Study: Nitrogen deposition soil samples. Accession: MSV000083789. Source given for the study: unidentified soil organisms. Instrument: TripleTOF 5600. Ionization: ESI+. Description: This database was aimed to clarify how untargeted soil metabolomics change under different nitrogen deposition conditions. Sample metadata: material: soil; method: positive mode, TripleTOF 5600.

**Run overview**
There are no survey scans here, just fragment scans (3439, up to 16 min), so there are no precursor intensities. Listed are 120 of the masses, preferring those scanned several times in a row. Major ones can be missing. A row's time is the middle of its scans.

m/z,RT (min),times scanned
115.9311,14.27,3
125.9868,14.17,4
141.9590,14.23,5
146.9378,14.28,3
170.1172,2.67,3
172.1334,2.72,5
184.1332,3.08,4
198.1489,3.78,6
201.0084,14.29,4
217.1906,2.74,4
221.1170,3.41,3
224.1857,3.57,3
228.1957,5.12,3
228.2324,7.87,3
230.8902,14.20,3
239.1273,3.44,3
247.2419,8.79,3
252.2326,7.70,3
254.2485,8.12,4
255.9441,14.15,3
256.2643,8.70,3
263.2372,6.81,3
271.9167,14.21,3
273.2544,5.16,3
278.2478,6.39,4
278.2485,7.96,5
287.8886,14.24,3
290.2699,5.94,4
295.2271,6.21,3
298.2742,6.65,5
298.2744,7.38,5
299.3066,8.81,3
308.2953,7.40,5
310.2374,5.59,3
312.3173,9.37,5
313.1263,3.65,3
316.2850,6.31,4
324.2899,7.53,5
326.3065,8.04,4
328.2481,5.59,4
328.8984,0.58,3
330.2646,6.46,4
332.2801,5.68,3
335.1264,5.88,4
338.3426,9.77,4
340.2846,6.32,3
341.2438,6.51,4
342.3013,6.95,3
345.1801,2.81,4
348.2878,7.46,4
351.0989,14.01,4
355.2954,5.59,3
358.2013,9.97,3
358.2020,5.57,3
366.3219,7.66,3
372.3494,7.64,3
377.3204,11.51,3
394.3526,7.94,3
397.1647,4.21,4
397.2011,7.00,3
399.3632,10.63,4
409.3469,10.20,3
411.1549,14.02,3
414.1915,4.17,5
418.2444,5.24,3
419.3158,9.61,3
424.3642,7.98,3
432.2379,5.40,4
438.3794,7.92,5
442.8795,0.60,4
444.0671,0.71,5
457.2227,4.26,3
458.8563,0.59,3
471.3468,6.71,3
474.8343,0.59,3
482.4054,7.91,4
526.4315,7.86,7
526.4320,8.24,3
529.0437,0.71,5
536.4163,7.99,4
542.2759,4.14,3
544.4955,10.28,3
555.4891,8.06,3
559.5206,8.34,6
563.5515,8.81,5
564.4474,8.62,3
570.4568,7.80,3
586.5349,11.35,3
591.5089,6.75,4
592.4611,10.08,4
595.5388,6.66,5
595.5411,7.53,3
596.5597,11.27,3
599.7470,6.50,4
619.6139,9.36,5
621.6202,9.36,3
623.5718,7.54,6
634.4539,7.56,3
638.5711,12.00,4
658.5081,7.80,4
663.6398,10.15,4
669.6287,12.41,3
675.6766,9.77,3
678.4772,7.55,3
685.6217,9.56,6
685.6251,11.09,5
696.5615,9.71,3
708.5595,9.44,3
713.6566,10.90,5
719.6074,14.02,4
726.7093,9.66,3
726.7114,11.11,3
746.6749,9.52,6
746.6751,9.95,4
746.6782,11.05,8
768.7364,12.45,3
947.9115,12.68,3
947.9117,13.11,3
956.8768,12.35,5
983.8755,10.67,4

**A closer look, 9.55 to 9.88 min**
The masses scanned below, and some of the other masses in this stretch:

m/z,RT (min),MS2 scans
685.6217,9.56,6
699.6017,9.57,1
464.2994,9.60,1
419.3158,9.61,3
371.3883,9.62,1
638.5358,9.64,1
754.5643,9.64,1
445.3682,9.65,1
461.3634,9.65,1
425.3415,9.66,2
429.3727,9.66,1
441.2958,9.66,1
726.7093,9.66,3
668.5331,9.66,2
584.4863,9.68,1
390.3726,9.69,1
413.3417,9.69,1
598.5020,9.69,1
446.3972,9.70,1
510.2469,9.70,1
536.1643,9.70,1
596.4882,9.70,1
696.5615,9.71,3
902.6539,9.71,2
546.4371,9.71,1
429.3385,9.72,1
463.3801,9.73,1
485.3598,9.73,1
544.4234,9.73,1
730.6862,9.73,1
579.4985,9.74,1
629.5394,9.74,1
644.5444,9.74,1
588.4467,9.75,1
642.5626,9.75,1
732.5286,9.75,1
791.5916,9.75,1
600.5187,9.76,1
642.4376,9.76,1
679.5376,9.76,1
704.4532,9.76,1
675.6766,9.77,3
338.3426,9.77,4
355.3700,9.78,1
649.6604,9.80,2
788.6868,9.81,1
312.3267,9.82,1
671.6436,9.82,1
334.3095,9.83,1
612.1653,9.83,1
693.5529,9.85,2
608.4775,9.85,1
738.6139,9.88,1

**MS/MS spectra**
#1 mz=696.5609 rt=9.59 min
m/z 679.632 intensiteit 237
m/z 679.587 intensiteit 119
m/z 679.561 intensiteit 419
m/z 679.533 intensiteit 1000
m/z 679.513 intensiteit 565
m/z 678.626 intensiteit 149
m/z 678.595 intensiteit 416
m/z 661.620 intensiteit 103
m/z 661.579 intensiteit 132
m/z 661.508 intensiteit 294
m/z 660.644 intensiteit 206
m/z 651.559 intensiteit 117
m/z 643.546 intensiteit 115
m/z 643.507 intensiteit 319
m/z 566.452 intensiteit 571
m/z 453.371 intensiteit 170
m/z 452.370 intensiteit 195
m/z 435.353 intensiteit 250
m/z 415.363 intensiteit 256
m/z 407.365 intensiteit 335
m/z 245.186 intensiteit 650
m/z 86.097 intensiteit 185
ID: Tentative composition C38H74N5O6+. A better scan would help confirm this.

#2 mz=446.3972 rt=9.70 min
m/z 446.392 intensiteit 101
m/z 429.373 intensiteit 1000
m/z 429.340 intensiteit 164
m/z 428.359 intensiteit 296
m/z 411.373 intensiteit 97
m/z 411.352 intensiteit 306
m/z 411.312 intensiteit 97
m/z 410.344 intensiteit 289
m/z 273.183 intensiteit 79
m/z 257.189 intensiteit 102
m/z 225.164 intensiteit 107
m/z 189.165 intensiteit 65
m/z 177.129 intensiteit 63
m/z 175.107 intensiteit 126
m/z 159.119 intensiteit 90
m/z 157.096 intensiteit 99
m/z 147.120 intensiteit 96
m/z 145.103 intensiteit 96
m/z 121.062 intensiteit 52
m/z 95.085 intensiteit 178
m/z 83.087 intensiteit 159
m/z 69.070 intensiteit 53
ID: Tentative composition C29H52NO2+. A better scan would help confirm this.

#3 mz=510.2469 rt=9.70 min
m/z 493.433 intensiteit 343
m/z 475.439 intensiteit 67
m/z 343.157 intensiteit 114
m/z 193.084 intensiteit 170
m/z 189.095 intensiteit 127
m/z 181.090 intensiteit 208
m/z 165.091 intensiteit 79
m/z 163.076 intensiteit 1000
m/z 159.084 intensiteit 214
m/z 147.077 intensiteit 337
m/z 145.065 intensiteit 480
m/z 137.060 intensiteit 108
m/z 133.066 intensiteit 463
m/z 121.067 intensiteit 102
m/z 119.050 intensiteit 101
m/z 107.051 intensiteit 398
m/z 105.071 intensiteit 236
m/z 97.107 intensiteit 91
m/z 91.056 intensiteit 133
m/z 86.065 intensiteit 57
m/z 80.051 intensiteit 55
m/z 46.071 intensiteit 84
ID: Peaks explained: 163.076 C10H11O2+, 145.065 C10H9O+, 133.066 C9H9O+, 105.071 C8H9+. Tentative composition C29H36NO7+.

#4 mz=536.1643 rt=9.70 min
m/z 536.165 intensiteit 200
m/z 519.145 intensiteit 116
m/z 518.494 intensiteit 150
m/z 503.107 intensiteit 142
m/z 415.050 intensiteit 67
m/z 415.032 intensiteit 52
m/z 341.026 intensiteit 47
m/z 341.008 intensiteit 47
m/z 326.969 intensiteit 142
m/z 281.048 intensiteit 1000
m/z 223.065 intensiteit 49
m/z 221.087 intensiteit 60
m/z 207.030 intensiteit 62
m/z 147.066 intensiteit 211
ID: Reads as siloxane background ion.

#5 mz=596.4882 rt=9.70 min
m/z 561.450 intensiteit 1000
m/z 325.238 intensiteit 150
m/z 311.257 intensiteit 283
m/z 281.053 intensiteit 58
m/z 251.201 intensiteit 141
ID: Fragments: 561.450 C35H61O5+, 325.238 C19H33O4+, 311.257 C19H35O3+, 251.201 C16H27O2+. Tentative composition C35H66NO6+.

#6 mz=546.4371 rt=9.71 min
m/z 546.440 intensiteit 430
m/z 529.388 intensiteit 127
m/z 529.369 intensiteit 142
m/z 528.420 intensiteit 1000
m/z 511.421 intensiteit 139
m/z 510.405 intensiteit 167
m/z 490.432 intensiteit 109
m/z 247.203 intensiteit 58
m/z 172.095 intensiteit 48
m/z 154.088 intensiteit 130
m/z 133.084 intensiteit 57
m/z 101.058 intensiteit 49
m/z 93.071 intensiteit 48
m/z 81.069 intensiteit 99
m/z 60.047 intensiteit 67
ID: Peaks explained: 154.088 C8H12NO2+, 93.071 C7H9+, 81.069 C6H9+. Tentative composition C30H60NO7+.

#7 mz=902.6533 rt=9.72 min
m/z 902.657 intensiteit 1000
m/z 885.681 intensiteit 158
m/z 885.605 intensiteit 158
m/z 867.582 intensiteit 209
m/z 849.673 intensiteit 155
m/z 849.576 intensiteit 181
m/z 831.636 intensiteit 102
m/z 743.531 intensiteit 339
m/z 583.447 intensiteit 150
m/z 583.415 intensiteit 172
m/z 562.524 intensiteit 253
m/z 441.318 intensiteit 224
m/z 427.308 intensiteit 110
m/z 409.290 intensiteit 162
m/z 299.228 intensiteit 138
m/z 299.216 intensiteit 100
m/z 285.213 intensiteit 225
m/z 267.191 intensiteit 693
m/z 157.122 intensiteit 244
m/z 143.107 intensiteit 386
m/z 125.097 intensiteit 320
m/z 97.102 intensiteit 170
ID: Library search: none. No formula scored well. Small ions: 97.102 C7H13+.

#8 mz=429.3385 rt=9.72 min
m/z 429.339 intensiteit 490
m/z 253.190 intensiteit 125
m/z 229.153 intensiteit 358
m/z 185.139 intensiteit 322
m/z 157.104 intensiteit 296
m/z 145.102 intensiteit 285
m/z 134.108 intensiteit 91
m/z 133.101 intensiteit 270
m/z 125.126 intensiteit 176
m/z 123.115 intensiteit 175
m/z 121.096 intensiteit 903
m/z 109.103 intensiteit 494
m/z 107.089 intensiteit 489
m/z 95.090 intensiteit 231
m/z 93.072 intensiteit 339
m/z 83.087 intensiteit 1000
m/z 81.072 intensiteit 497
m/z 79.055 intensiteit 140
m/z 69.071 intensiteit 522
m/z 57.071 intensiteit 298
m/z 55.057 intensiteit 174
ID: Fragments: 93.072 C7H9+, 83.087 C6H11+, 69.071 C5H9+, 57.071 C4H9+. Ion formula C28H45O3+; adduct and structure open.

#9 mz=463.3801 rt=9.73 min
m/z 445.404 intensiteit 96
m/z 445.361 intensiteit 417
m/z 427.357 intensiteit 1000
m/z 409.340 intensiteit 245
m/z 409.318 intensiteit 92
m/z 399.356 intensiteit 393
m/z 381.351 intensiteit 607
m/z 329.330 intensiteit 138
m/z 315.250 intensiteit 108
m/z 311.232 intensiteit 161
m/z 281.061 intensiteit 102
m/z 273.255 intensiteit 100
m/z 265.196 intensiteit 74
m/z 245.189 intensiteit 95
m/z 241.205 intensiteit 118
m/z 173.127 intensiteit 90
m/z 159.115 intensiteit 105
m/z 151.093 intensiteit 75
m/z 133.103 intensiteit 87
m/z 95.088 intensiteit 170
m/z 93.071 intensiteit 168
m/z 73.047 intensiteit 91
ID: Assigned ions: 427.357 C29H47O2+, 381.351 C28H45+. Tentative composition C29H51O4+.

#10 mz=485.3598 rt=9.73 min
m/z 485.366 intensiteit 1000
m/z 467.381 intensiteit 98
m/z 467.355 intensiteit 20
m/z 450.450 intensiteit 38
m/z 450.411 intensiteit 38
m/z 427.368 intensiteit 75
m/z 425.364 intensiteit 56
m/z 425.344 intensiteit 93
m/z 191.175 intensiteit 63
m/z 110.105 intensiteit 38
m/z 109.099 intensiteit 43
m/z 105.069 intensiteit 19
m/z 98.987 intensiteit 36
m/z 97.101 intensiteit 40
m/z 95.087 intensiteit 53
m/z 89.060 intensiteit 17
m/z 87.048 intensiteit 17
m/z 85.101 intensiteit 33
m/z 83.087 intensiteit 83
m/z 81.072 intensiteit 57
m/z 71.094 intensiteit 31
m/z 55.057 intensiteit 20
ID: Tentative composition C29H50NaO4+. Another ion of the same compound would help confirm this.

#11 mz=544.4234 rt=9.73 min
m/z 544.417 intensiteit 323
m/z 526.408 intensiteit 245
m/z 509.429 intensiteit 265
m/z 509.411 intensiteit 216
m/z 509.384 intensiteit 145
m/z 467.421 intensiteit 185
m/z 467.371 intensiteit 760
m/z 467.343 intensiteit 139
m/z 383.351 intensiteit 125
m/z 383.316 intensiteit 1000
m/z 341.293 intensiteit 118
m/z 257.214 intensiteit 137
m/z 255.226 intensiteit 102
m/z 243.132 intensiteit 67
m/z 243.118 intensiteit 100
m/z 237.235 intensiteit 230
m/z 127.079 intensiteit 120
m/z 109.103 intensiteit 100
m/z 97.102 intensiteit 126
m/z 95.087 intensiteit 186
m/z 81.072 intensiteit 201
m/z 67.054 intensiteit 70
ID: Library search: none. No formula scored well. Precursor loses H2O + NH3 to 509.384. Small ions: 109.103 C8H13+, 97.102 C7H13+, 95.087 C7H11+, 81.072 C6H9+.

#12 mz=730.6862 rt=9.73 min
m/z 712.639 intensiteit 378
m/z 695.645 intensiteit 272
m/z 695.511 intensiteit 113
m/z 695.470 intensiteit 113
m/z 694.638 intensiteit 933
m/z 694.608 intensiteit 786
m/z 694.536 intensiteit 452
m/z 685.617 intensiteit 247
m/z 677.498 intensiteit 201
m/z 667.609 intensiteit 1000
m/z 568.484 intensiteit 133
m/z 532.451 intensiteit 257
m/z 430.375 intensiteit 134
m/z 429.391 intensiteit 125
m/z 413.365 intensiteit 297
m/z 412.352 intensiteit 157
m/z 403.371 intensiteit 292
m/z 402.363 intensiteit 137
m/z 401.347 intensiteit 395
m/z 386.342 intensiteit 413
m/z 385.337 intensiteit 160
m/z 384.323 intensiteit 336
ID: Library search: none. No formula scored well. Precursor loses H2O + NH3 to 695.645.

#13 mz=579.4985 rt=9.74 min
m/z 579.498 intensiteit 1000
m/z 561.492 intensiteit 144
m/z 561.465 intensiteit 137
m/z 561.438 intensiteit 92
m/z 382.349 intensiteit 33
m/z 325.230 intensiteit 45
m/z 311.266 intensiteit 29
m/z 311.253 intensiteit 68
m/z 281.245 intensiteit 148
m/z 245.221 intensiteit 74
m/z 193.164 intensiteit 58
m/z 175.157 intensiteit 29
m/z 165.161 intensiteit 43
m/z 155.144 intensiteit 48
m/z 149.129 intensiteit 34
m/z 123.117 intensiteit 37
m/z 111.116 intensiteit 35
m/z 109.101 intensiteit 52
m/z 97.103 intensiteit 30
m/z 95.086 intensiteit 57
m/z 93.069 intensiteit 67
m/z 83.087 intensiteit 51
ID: Fragments: 561.492 C36H65O4+, 93.069 C7H9+. Tentative composition C36H67O5+.

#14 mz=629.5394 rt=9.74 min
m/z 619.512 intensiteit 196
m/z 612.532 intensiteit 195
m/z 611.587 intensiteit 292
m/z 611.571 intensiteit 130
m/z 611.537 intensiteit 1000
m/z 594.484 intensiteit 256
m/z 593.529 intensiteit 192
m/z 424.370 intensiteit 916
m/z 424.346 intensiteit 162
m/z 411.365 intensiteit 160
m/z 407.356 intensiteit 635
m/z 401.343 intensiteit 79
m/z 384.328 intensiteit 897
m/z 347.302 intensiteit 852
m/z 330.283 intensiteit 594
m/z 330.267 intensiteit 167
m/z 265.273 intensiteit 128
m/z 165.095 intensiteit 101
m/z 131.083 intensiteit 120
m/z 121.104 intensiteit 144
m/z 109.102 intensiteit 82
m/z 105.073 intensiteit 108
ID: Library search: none. No formula scored well. Small ions: 109.102 C8H13+.

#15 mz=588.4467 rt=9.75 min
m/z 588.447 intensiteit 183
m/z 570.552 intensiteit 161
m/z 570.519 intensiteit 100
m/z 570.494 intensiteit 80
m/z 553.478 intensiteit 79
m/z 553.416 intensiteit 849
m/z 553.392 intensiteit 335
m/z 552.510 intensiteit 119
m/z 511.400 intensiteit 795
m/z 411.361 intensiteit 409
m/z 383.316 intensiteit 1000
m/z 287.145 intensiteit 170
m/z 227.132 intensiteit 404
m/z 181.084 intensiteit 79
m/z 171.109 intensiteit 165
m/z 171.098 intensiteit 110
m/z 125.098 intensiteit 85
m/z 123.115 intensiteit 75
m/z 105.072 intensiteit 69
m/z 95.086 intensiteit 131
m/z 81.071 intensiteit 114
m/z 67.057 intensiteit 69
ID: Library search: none. No formula scored well. Small ions: 125.098 C8H13O+, 81.071 C6H9+.

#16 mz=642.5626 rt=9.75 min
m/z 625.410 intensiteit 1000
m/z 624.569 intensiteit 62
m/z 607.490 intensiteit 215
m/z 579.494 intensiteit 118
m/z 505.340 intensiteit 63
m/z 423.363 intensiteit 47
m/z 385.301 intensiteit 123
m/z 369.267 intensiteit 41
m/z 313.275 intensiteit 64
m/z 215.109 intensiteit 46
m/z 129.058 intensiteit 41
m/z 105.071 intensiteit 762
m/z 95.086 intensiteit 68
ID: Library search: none. No formula scored well. Small ions: 105.071 C8H9+, 95.086 C7H11+.

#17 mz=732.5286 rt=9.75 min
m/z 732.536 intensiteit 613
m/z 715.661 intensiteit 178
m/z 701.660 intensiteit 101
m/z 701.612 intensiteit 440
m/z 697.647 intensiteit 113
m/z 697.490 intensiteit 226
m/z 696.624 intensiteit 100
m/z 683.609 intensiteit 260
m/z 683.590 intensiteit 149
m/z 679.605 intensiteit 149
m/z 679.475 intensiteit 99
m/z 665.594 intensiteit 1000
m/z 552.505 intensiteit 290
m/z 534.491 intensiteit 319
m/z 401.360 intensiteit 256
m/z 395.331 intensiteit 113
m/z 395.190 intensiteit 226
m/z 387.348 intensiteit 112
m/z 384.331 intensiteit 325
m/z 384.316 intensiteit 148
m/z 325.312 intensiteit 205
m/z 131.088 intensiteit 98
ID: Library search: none. No formula scored well. Precursor loses H2O + NH3 to 697.490.

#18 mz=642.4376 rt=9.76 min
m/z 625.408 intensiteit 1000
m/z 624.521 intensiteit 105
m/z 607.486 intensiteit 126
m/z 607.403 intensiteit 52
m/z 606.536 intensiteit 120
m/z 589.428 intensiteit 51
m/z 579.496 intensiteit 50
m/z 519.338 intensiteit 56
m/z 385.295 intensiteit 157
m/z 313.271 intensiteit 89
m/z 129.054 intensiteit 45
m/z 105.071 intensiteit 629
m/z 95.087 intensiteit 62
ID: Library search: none. No formula scored well. Precursor loses NH3 to 625.408. Small ions: 105.071 C8H9+, 95.087 C7H11+.

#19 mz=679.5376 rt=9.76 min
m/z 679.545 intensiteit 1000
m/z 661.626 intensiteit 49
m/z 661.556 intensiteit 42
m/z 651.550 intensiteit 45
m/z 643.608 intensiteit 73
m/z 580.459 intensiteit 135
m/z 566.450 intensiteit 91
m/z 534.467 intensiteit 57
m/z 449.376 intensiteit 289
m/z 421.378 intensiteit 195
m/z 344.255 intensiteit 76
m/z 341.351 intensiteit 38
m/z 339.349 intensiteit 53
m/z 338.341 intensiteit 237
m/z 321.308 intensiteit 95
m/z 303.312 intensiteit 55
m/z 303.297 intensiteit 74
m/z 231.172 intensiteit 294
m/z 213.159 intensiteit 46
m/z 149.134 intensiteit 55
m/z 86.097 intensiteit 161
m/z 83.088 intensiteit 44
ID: Assigned ions: 449.376 C27H49N2O3+, 231.172 C11H23N2O3+. C38H71N4O6+; most likely C38H70N4O6 as [M+H]+. No structure assigned.

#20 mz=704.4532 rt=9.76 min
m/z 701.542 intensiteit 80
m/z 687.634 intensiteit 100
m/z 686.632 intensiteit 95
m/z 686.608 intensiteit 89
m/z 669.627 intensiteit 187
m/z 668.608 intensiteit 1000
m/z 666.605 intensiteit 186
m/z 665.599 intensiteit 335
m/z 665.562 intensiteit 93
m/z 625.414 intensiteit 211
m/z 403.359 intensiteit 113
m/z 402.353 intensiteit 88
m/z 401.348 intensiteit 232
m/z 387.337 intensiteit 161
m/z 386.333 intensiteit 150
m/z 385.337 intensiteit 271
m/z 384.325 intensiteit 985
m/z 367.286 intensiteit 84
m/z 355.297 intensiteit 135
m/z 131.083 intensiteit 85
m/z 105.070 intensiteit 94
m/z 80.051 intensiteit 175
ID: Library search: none. No formula scored well. Small ions: 105.070 C8H9+, 80.051 C5H6N+.

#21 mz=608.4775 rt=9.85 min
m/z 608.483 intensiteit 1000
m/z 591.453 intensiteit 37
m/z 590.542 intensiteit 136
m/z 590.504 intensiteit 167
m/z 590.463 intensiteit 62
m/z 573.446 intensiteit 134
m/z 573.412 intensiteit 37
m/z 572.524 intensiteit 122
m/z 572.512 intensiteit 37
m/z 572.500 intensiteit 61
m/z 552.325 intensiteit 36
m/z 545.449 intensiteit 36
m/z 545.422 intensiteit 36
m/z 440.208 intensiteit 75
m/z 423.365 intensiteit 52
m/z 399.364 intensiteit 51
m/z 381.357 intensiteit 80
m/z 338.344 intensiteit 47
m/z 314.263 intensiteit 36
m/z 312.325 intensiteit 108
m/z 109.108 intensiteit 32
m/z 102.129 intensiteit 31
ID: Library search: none. No formula scored well. Precursor loses NH3 to 591.453, HCl to 572.500. Small ions: 102.129 C6H16N+.

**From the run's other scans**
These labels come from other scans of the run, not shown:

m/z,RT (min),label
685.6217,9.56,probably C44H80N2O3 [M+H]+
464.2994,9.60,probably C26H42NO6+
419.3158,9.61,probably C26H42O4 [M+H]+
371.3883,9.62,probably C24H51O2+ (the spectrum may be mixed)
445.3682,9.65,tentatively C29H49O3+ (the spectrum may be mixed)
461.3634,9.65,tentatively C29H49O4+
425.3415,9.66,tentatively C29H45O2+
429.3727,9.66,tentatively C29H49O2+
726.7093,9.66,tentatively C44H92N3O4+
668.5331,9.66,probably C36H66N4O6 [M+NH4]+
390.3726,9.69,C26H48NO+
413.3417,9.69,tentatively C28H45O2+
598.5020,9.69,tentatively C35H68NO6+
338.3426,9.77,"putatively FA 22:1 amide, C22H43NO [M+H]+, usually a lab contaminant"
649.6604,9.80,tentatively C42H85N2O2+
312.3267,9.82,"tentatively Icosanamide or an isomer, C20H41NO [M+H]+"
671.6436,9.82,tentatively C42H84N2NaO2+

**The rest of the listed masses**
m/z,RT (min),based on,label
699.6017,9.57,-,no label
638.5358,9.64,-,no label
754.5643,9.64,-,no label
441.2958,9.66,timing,probably [M+Na]+ of the molecule that gives 419.3158 (C26H42O4)
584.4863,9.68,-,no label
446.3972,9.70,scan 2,tentatively C29H52NO2+
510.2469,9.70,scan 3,tentatively C29H36NO7+
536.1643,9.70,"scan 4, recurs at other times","probably a siloxane background ion (perhaps background, or a peak's tail)"
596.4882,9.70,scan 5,tentatively C35H66NO6+
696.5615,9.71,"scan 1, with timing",probably [M+NH4]+ of the molecule that gives 679.5376 (C38H70N4O6)
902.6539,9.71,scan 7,no label
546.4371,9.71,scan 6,tentatively C30H60NO7+
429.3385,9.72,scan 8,probably C28H45O3+
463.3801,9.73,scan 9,tentatively C29H51O4+
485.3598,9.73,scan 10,tentatively C29H50NaO4+
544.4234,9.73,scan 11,no label
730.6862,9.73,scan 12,no label
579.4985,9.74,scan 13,tentatively C36H67O5+
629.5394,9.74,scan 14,no label
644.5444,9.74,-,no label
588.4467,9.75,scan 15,no label
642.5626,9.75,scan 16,no label
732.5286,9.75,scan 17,no label
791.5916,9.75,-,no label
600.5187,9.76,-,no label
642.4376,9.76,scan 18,no label
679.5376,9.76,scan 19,probably C38H70N4O6 [M+H]+
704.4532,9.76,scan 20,no label
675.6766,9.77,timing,"probably [2M+H]+ of the molecule that gives 338.3426 (putatively FA 22:1 amide), usually a lab contaminant"
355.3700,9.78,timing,"probably [M+NH4]+ of the molecule that gives 338.3426 (putatively FA 22:1 amide), usually a lab contaminant"
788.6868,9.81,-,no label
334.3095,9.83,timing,probably [M+Na]+ of the molecule that gives 312.3267 (tentatively Icosanamide or an isomer)
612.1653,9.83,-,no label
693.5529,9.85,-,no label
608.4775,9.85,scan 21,no label
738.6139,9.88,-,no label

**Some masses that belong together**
- At 9.61 min, 2 masses probably come from one molecule, C26H42O4: 419.3158 [M+H]+ and 441.2958 [M+Na]+.
- At 9.76 min, 2 masses probably come from one molecule, C38H70N4O6: 679.5376 [M+H]+ and 696.5615 [M+NH4]+.
- At 9.77 min, 3 masses probably come from one molecule, putatively FA 22:1 amide (C22H43NO), usually a lab contaminant: 338.3426 [M+H]+, 355.3700 [M+NH4]+ and 675.6766 [2M+H]+.
- At 9.82 min, 2 masses probably come from one molecule, tentatively Icosanamide or an isomer (C20H41NO): 312.3267 [M+H]+ and 334.3095 [M+Na]+.